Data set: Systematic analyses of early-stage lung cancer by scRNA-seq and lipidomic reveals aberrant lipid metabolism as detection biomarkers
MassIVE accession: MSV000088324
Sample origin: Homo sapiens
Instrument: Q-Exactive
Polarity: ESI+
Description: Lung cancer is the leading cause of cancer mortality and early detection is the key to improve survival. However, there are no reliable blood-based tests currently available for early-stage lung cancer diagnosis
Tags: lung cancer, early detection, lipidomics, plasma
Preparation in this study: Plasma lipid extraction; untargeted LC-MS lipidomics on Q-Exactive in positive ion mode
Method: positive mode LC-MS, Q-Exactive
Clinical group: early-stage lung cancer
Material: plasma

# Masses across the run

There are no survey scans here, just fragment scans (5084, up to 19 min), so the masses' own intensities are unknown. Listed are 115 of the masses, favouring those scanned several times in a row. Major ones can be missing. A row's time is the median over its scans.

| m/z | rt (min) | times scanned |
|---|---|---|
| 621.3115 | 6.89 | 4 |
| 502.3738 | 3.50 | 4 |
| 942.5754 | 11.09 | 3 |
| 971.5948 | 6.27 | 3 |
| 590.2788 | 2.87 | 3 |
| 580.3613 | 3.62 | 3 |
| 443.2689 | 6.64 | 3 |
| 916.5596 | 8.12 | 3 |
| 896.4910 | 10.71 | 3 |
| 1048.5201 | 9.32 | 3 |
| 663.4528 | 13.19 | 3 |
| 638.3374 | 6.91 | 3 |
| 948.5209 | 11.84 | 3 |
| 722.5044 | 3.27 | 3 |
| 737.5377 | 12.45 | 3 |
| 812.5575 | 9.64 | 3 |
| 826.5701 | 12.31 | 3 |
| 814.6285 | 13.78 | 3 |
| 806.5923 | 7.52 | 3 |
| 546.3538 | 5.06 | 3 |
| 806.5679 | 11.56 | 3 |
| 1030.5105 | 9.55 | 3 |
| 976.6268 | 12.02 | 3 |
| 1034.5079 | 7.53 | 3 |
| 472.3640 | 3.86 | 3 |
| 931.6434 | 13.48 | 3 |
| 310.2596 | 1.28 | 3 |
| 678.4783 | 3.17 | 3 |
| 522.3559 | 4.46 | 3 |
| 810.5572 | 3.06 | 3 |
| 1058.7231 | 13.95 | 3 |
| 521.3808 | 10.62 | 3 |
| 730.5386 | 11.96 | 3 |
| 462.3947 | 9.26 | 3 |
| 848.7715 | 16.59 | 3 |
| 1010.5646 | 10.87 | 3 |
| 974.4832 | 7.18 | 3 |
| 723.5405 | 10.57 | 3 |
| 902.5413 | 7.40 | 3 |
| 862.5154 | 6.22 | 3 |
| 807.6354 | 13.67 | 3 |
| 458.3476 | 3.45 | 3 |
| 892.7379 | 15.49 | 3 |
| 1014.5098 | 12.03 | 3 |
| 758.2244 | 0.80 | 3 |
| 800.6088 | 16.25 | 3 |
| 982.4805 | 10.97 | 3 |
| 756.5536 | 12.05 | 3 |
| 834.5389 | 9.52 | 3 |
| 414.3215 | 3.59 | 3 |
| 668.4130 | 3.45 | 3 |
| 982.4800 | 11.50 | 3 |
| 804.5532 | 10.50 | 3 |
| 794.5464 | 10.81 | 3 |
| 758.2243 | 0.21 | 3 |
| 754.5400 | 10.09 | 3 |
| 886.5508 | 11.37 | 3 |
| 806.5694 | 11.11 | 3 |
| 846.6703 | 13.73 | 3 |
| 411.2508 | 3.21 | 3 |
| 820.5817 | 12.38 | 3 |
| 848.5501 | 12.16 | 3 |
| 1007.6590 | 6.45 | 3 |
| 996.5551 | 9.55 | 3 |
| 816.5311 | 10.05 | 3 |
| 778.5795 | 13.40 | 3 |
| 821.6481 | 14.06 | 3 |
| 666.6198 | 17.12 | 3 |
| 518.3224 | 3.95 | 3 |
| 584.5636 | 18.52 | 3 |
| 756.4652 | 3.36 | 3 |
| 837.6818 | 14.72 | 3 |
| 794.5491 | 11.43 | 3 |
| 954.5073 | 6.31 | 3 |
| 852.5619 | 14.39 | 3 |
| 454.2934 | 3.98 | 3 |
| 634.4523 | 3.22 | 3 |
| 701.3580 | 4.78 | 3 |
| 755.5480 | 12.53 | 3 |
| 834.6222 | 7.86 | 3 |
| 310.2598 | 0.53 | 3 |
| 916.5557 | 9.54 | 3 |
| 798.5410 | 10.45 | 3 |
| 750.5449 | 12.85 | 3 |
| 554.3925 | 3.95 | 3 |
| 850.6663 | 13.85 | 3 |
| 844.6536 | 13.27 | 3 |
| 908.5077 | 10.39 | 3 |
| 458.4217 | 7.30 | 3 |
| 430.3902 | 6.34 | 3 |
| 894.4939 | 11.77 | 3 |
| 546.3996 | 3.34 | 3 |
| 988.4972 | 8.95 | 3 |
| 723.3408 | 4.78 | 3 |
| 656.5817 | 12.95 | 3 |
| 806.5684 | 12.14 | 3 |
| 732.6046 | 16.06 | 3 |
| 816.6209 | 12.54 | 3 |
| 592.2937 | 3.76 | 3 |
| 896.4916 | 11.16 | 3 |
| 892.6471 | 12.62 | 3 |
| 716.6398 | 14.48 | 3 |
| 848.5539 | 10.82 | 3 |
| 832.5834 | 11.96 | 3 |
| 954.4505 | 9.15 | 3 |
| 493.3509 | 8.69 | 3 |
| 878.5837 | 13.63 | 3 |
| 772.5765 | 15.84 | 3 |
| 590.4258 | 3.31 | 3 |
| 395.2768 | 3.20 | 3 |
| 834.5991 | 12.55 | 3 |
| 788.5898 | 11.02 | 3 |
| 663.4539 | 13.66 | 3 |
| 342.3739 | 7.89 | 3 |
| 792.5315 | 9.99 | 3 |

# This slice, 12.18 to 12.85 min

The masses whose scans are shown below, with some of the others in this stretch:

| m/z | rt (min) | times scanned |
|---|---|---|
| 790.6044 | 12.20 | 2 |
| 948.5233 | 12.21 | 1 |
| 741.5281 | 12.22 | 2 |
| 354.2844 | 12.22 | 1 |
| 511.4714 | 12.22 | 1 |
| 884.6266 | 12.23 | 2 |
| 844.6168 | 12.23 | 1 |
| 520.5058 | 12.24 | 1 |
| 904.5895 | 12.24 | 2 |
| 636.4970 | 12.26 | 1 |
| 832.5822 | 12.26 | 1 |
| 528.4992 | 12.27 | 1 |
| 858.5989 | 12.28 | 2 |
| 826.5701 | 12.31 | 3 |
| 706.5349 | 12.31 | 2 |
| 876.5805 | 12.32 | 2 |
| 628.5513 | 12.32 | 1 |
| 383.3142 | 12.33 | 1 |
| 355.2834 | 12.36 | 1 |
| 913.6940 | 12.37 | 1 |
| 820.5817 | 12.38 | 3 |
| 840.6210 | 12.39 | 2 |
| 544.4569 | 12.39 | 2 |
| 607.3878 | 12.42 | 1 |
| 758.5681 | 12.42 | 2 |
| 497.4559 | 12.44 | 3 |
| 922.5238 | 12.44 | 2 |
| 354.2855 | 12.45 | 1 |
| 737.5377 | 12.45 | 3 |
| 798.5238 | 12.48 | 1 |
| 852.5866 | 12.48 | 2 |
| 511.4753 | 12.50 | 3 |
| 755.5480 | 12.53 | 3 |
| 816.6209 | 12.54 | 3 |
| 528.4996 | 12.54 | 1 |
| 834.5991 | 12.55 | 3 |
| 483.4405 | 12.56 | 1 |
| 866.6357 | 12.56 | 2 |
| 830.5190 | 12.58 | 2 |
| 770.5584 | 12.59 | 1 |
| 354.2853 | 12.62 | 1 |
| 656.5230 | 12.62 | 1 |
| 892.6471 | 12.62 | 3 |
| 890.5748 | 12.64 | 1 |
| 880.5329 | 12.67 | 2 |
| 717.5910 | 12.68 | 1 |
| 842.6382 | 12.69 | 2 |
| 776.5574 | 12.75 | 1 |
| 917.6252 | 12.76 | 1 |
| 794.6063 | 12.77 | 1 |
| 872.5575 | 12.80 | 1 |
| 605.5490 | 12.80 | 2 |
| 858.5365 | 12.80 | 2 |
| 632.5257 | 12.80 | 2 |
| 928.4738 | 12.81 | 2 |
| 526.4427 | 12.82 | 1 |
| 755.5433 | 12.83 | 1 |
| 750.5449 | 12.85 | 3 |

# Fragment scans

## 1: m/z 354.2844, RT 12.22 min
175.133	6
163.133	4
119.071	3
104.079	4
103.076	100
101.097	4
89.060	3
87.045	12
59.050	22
Ion C17H40NO6+, likely [M+NH4]+ of C17H36O6; structure open. Confidence 0.95. Likely class: Organooxygen compounds.
Structure candidates for C17H36O6 [M+NH4]+, most likely first: CCCCOCCOCCOCOCCOCCOCCCC 0.42 | other 0.58
Peak formulas, by exact mass: m/z 59.050 C3H7O+ | m/z 87.045 C4H7O2+ | m/z 103.076 C5H11O2+ | m/z 175.133 C9H19O3+

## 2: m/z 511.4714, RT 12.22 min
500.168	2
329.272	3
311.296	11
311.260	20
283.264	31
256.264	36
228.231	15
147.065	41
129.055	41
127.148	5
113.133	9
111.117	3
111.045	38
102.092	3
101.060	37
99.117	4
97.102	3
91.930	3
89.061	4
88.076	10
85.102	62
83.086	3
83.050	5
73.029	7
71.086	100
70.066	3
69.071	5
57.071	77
Ion formula C32H63O4+; adduct and structure open. Confidence 0.99. Likely class: Fatty Acyls.
Peak formulas, by exact mass: m/z 57.071 C4H9+ | m/z 69.071 C5H9+ | m/z 71.086 C5H11+ | m/z 73.029 C3H5O2+ | m/z 83.050 C5H7O+ | m/z 85.102 C6H13+ | m/z 99.117 C7H15+ | m/z 101.060 C5H9O2+ | m/z 111.045 C6H7O2+ | m/z 113.133 C8H17+ | m/z 127.148 C9H19+ | m/z 129.055 C6H9O3+ | m/z 147.065 C6H11O4+ | m/z 283.264 C18H35O2+ | m/z 311.260 C19H35O3+ | m/z 311.296 C20H39O2+

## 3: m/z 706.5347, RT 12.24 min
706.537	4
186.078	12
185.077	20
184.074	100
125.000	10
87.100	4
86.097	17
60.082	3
PC 30:0, C38H76NO8P, [M+H]+; phosphatidylcholine by its class-specific fragments.
Peak formulas, by exact mass: m/z 86.097 C5H12N+ | m/z 125.000 C2H6O4P+ | m/z 706.537 precursor

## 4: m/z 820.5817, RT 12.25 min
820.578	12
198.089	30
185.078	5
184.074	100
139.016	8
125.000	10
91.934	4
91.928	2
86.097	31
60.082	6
Ion formula C45H84NNaO8P+; adduct and structure open. Confidence 0.92. Likely class: Glycerophospholipids. Another ion of the same compound would help confirm this.
Peak formulas, by exact mass: m/z 60.082 C3H10N+ | m/z 86.097 C5H12N+ | m/z 820.578 precursor

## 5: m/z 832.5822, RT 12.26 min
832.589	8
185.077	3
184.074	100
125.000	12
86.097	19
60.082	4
[M+H]+ of PC 40:7, C48H82NO8P (rule-based lipid annotation).
Peak formulas, by exact mass: m/z 86.097 C5H12N+ | m/z 125.000 C2H6O4P+ | m/z 832.589 precursor

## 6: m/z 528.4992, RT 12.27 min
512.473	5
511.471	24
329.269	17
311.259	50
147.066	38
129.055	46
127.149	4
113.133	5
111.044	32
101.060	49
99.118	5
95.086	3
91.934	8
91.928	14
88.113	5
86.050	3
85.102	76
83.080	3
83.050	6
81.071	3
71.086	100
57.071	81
Ion C32H66NO4+, likely [M+NH4]+ of C32H62O4; structure open. Confidence 0.99. Likely class: Fatty Acyls.
Structure candidates for C32H62O4 [M+NH4]+, most likely first: bis(11-methyldodecyl) hexanedioate, CC(C)CCCCCCCCCCOC(=O)CCCCC(=O)OCCCCCCCCCCC(C)C 0.23 | ditridecyl hexanedioate, CCCCCCCCCCCCCOC(=O)CCCCC(=O)OCCCCCCCCCCCCC 0.06 | bis(3-butylnonyl) hexanedioate, CCCCCCC(CCCC)CCOC(=O)CCCCC(=O)OCCC(CCCC)CCCCCC 0.05 | other 0.66
Peak formulas, by exact mass: m/z 57.071 C4H9+ | m/z 71.086 C5H11+ | m/z 83.050 C5H7O+ | m/z 85.102 C6H13+ | m/z 99.118 C7H15+ | m/z 101.060 C5H9O2+ | m/z 111.044 C6H7O2+ | m/z 113.133 C8H17+ | m/z 129.055 C6H9O3+ | m/z 147.066 C6H11O4+ | m/z 329.269 C19H37O4+ | m/z 511.471 C32H63O4+ (NH3 lost)

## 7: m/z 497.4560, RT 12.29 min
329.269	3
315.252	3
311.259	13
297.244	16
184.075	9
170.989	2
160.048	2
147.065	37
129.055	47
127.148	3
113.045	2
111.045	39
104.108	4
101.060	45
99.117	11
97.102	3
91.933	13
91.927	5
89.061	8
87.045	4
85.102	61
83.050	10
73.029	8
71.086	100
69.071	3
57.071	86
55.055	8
Ion formula C31H61O4+; adduct and structure open. Confidence 0.99. Likely class: Fatty Acyls.
Peak formulas, by exact mass: m/z 55.055 C4H7+ | m/z 57.071 C4H9+ | m/z 71.086 C5H11+ | m/z 73.029 C3H5O2+ | m/z 83.050 C5H7O+ | m/z 85.102 C6H13+ | m/z 87.045 C4H7O2+ | m/z 99.117 C7H15+ | m/z 101.060 C5H9O2+ | m/z 111.045 C6H7O2+ | m/z 129.055 C6H9O3+ | m/z 147.065 C6H11O4+ | m/z 297.244 C18H33O3+ | m/z 311.259 C19H35O3+

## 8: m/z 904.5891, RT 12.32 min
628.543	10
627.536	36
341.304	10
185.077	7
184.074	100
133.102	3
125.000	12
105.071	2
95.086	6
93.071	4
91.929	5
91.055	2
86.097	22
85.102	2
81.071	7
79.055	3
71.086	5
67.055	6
Best ion formula, uncertain: C47H87NO13P+. Confidence 0.72.
Peak formulas, by exact mass: m/z 67.055 C5H7+ | m/z 71.086 C5H11+ | m/z 81.071 C6H9+ | m/z 86.097 C5H12N+ | m/z 93.071 C7H9+ | m/z 95.086 C7H11+ | m/z 125.000 C2H6O4P+ | m/z 341.304 C21H41O3+ | m/z 627.536 C41H71O4+ | m/z 628.543 C37H75NO4P+

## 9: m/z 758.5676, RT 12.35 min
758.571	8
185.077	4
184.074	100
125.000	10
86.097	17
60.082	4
PC 34:2, C42H80NO8P, [M+H]+; phosphatidylcholine by its class-specific fragments. Sum composition; the individual chains are not resolved.
Peak formulas, by exact mass: m/z 86.097 C5H12N+ | m/z 125.000 C2H6O4P+ | m/z 758.571 precursor

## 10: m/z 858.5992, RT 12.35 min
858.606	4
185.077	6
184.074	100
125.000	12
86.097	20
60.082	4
phosphatidylcholine; PC 42:8; C50H84NO8P; [M+H]+.
Peak formulas, by exact mass: m/z 86.097 C5H12N+ | m/z 125.000 C2H6O4P+ | m/z 858.606 precursor

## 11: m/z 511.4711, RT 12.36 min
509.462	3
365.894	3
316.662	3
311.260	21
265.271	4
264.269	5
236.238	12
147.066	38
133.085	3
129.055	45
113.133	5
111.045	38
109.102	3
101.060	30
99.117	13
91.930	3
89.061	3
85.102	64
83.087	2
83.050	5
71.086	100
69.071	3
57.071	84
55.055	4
Ion formula C32H63O4+; adduct and structure open. Confidence 0.99. Likely class: Fatty Acyls.
Peak formulas, by exact mass: m/z 55.055 C4H7+ | m/z 57.071 C4H9+ | m/z 71.086 C5H11+ | m/z 83.050 C5H7O+ | m/z 85.102 C6H13+ | m/z 99.117 C7H15+ | m/z 101.060 C5H9O2+ | m/z 111.045 C6H7O2+ | m/z 113.133 C8H17+ | m/z 129.055 C6H9O3+ | m/z 147.066 C6H11O4+ | m/z 311.260 C19H35O3+

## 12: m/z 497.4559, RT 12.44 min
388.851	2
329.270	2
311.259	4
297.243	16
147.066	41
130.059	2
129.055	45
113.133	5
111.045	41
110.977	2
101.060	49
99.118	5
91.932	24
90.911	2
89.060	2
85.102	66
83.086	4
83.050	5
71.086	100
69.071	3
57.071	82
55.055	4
Ion formula C31H61O4+; adduct and structure open. Confidence 0.99. Likely class: Fatty Acyls.
Peak formulas, by exact mass: m/z 55.055 C4H7+ | m/z 57.071 C4H9+ | m/z 71.086 C5H11+ | m/z 83.050 C5H7O+ | m/z 83.086 C6H11+ | m/z 85.102 C6H13+ | m/z 99.118 C7H15+ | m/z 101.060 C5H9O2+ | m/z 111.045 C6H7O2+ | m/z 113.133 C8H17+ | m/z 129.055 C6H9O3+ | m/z 147.066 C6H11O4+ | m/z 297.243 C18H33O3+

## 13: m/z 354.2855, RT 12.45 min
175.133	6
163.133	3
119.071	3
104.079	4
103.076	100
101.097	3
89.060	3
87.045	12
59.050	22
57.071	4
Ion C17H40NO6+, likely [M+NH4]+ of C17H36O6; structure open. Confidence 0.95. Likely class: Organooxygen compounds.
Structure candidates for C17H36O6 [M+NH4]+, most likely first: CCCCOCCOCCOCOCCOCCOCCCC 0.42 | other 0.58
Peak formulas, by exact mass: m/z 59.050 C3H7O+ | m/z 87.045 C4H7O2+ | m/z 103.076 C5H11O2+ | m/z 175.133 C9H19O3+

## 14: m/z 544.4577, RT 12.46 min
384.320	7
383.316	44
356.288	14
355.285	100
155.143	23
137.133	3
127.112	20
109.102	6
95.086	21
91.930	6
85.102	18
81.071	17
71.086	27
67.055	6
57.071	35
Ion C31H62NO6+, likely [M+NH4]+ of C31H58O6; structure open. Confidence 1.00. Likely class: Glycerolipids.
Peak formulas, by exact mass: m/z 57.071 C4H9+ | m/z 67.055 C5H7+ | m/z 71.086 C5H11+ | m/z 81.071 C6H9+ | m/z 85.102 C6H13+ | m/z 95.086 C7H11+ | m/z 109.102 C8H13+ | m/z 127.112 C8H15O+ | m/z 155.143 C10H19O+ | m/z 355.285 C21H39O4+ | m/z 383.316 C23H43O4+

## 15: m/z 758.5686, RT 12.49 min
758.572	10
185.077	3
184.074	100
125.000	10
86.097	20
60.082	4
phosphatidylcholine; PC 34:2; C42H80NO8P; [M+H]+.
Peak formulas, by exact mass: m/z 86.097 C5H12N+ | m/z 125.000 C2H6O4P+ | m/z 758.572 precursor

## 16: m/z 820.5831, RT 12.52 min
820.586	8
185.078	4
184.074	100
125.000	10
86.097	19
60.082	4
Ion formula C47H83NO8P+; adduct and structure open. Confidence 0.99. Likely class: Glycerophospholipids.
Peak formulas, by exact mass: m/z 60.082 C3H10N+ | m/z 86.097 C5H12N+ | m/z 125.000 C2H6O4P+ | m/z 820.586 precursor

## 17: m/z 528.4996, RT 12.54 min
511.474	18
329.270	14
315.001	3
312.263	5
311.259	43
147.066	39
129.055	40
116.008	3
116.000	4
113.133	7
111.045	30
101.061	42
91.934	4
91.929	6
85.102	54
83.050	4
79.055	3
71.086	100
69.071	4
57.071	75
Ion C32H66NO4+, likely [M+NH4]+ of C32H62O4; structure open. Confidence 0.99. Likely class: Fatty Acyls.
Structure candidates for C32H62O4 [M+NH4]+, most likely first: bis(11-methyldodecyl) hexanedioate, CC(C)CCCCCCCCCCOC(=O)CCCCC(=O)OCCCCCCCCCCC(C)C 0.23 | ditridecyl hexanedioate, CCCCCCCCCCCCCOC(=O)CCCCC(=O)OCCCCCCCCCCCCC 0.06 | bis(3-butylnonyl) hexanedioate, CCCCCCC(CCCC)CCOC(=O)CCCCC(=O)OCCC(CCCC)CCCCCC 0.05 | other 0.66
Peak formulas, by exact mass: m/z 57.071 C4H9+ | m/z 71.086 C5H11+ | m/z 85.102 C6H13+ | m/z 101.061 C5H9O2+ | m/z 111.045 C6H7O2+ | m/z 113.133 C8H17+ | m/z 129.055 C6H9O3+ | m/z 147.066 C6H11O4+ | m/z 329.270 C19H37O4+ | m/z 511.474 C32H63O4+ (NH3 lost)

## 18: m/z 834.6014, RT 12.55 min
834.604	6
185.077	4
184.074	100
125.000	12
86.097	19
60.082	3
phosphatidylcholine; PC 40:6; C48H84NO8P; [M+H]+.
Peak formulas, by exact mass: m/z 86.097 C5H12N+ | m/z 125.000 C2H6O4P+ | m/z 834.604 precursor

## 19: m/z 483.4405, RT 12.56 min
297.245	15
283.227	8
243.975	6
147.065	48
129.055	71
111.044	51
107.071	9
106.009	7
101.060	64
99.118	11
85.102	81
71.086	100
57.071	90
Ion C30H59O4+, likely [M+H]+ of C30H58O4; structure open. Confidence 0.98. Likely class: Fatty Acyls.
Structure candidates for C30H58O4 [M+H]+, most likely first: bis(10-methylundecyl) hexanedioate, CC(C)CCCCCCCCCOC(=O)CCCCC(=O)OCCCCCCCCCC(C)C 0.24 | didodecyl hexanedioate, CCCCCCCCCCCCOC(=O)CCCCC(=O)OCCCCCCCCCCCC 0.09 | bis(2-ethyldecyl) hexanedioate, CCCCCCCCC(CC)COC(=O)CCCCC(=O)OCC(CC)CCCCCCCC 0.05 | bis(2-butyloctyl) hexanedioate, CCCCCCC(CCCC)COC(=O)CCCCC(=O)OCC(CCCC)CCCCCC 0.04 | other 0.58
Peak formulas, by exact mass: m/z 57.071 C4H9+ | m/z 71.086 C5H11+ | m/z 85.102 C6H13+ | m/z 99.118 C7H15+ | m/z 101.060 C5H9O2+ | m/z 107.071 C4H11O3+ | m/z 111.044 C6H7O2+ | m/z 129.055 C6H9O3+ | m/z 147.065 C6H11O4+ | m/z 283.227 C17H31O3+ | m/z 297.245 C18H33O3+

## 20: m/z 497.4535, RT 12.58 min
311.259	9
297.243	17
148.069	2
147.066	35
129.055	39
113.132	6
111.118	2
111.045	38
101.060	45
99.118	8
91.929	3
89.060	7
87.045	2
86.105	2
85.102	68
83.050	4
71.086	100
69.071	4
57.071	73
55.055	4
Ion formula C31H61O4+; adduct and structure open. Confidence 0.99. Likely class: Fatty Acyls.
Peak formulas, by exact mass: m/z 55.055 C4H7+ | m/z 57.071 C4H9+ | m/z 71.086 C5H11+ | m/z 85.102 C6H13+ | m/z 99.118 C7H15+ | m/z 101.060 C5H9O2+ | m/z 111.045 C6H7O2+ | m/z 113.132 C8H17+ | m/z 129.055 C6H9O3+ | m/z 147.066 C6H11O4+ | m/z 297.243 C18H33O3+ | m/z 311.259 C19H35O3+

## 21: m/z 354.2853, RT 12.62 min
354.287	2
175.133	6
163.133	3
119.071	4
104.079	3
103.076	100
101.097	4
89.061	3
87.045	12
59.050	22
Ion C17H40NO6+, likely [M+NH4]+ of C17H36O6; structure open. Confidence 0.95. Likely class: Organooxygen compounds.
Structure candidates for C17H36O6 [M+NH4]+, most likely first: CCCCOCCOCCOCOCCOCCOCCCC 0.42 | other 0.58
Peak formulas, by exact mass: m/z 59.050 C3H7O+ | m/z 87.045 C4H7O2+ | m/z 103.076 C5H11O2+ | m/z 175.133 C9H19O3+ | m/z 354.287 precursor

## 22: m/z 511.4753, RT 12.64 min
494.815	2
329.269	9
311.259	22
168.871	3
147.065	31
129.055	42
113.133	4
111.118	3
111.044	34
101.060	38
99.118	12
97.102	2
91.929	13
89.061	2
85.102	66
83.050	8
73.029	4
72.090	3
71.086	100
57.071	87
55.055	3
Ion formula C32H63O4+; adduct and structure open. Confidence 0.99. Likely class: Fatty Acyls.
Peak formulas, by exact mass: m/z 57.071 C4H9+ | m/z 71.086 C5H11+ | m/z 83.050 C5H7O+ | m/z 85.102 C6H13+ | m/z 99.118 C7H15+ | m/z 101.060 C5H9O2+ | m/z 111.044 C6H7O2+ | m/z 129.055 C6H9O3+ | m/z 147.065 C6H11O4+ | m/z 311.259 C19H35O3+ | m/z 329.269 C19H37O4+

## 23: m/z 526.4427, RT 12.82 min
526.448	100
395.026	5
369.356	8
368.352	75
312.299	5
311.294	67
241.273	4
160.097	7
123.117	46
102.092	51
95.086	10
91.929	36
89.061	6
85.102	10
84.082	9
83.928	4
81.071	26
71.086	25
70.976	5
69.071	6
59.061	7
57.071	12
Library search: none. No formula scored well. Fragments with one fitting formula: 123.117 C9H15+, 95.086 C7H11+, 89.061 C4H9O2+, 85.102 C6H13+, 84.082 C5H10N+, 81.071 C6H9+, 71.086 C5H11+, 69.071 C5H9+, 59.061 C2H7N2+, 57.071 C4H9+.

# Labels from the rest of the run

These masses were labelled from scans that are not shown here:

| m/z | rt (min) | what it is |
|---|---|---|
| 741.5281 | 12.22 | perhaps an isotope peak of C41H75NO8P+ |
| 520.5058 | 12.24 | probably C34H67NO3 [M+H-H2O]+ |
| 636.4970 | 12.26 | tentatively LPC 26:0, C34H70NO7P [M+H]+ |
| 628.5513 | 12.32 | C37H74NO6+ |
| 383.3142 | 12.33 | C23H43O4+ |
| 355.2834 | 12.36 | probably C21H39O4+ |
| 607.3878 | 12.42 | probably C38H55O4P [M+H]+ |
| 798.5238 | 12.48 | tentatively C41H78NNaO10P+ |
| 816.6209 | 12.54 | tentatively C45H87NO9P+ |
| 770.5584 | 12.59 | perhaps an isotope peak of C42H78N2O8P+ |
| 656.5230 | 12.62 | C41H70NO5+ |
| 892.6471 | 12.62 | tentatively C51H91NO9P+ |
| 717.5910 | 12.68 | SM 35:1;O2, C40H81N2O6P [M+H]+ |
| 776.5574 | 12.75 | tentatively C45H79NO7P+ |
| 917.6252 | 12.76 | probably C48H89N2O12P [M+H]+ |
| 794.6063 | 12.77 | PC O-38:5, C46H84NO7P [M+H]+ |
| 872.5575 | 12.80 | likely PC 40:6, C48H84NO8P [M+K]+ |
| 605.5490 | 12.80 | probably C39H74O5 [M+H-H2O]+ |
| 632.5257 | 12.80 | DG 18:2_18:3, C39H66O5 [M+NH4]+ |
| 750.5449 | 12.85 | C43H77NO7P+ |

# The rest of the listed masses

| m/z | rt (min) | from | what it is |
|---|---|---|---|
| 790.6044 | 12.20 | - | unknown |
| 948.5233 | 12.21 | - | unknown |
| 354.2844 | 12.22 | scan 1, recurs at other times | probably C17H36O6 [M+NH4]+ (perhaps background, or a peak's tail) |
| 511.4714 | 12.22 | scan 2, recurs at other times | C32H63O4+ (perhaps background, or a peak's tail) |
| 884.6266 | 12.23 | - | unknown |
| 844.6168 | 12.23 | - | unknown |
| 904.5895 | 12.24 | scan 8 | tentatively C47H87NO13P+ |
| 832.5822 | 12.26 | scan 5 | PC 40:7, C48H82NO8P [M+H]+ |
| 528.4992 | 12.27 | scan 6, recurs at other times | probably C32H62O4 [M+NH4]+ (perhaps background, or a peak's tail) |
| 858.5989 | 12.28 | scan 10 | PC 42:8, C50H84NO8P [M+H]+ |
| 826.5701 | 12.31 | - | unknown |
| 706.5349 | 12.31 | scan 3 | PC 30:0, C38H76NO8P [M+H]+ |
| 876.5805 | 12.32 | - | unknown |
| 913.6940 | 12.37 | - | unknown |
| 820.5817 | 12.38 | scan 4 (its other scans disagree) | probably C45H84NNaO8P+ |
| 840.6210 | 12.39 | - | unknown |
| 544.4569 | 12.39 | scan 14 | probably C31H58O6 [M+NH4]+ |
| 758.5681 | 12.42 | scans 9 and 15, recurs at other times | PC 34:2, C42H80NO8P [M+H]+ (perhaps background, or a peak's tail) |
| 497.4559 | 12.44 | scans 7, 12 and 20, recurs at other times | C31H61O4+ (perhaps background, or a peak's tail) |
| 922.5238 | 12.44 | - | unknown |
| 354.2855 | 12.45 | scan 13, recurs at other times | probably C17H36O6 [M+NH4]+ (perhaps background, or a peak's tail) |
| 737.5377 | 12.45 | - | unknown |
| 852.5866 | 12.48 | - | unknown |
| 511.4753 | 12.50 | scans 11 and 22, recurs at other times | C32H63O4+ (perhaps background, or a peak's tail) |
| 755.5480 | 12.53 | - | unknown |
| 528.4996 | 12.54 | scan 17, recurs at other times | probably C32H62O4 [M+NH4]+ (perhaps background, or a peak's tail) |
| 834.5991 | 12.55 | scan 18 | PC 40:6, C48H84NO8P [M+H]+ |
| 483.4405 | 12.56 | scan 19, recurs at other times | probably C30H58O4 [M+H]+ (perhaps background, or a peak's tail) |
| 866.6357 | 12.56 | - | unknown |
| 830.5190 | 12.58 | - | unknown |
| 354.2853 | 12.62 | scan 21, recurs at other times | probably C17H36O6 [M+NH4]+ (perhaps background, or a peak's tail) |
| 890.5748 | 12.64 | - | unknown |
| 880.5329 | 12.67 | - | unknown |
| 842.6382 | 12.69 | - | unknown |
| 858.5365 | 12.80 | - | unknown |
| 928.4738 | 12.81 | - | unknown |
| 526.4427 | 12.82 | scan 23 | unknown |
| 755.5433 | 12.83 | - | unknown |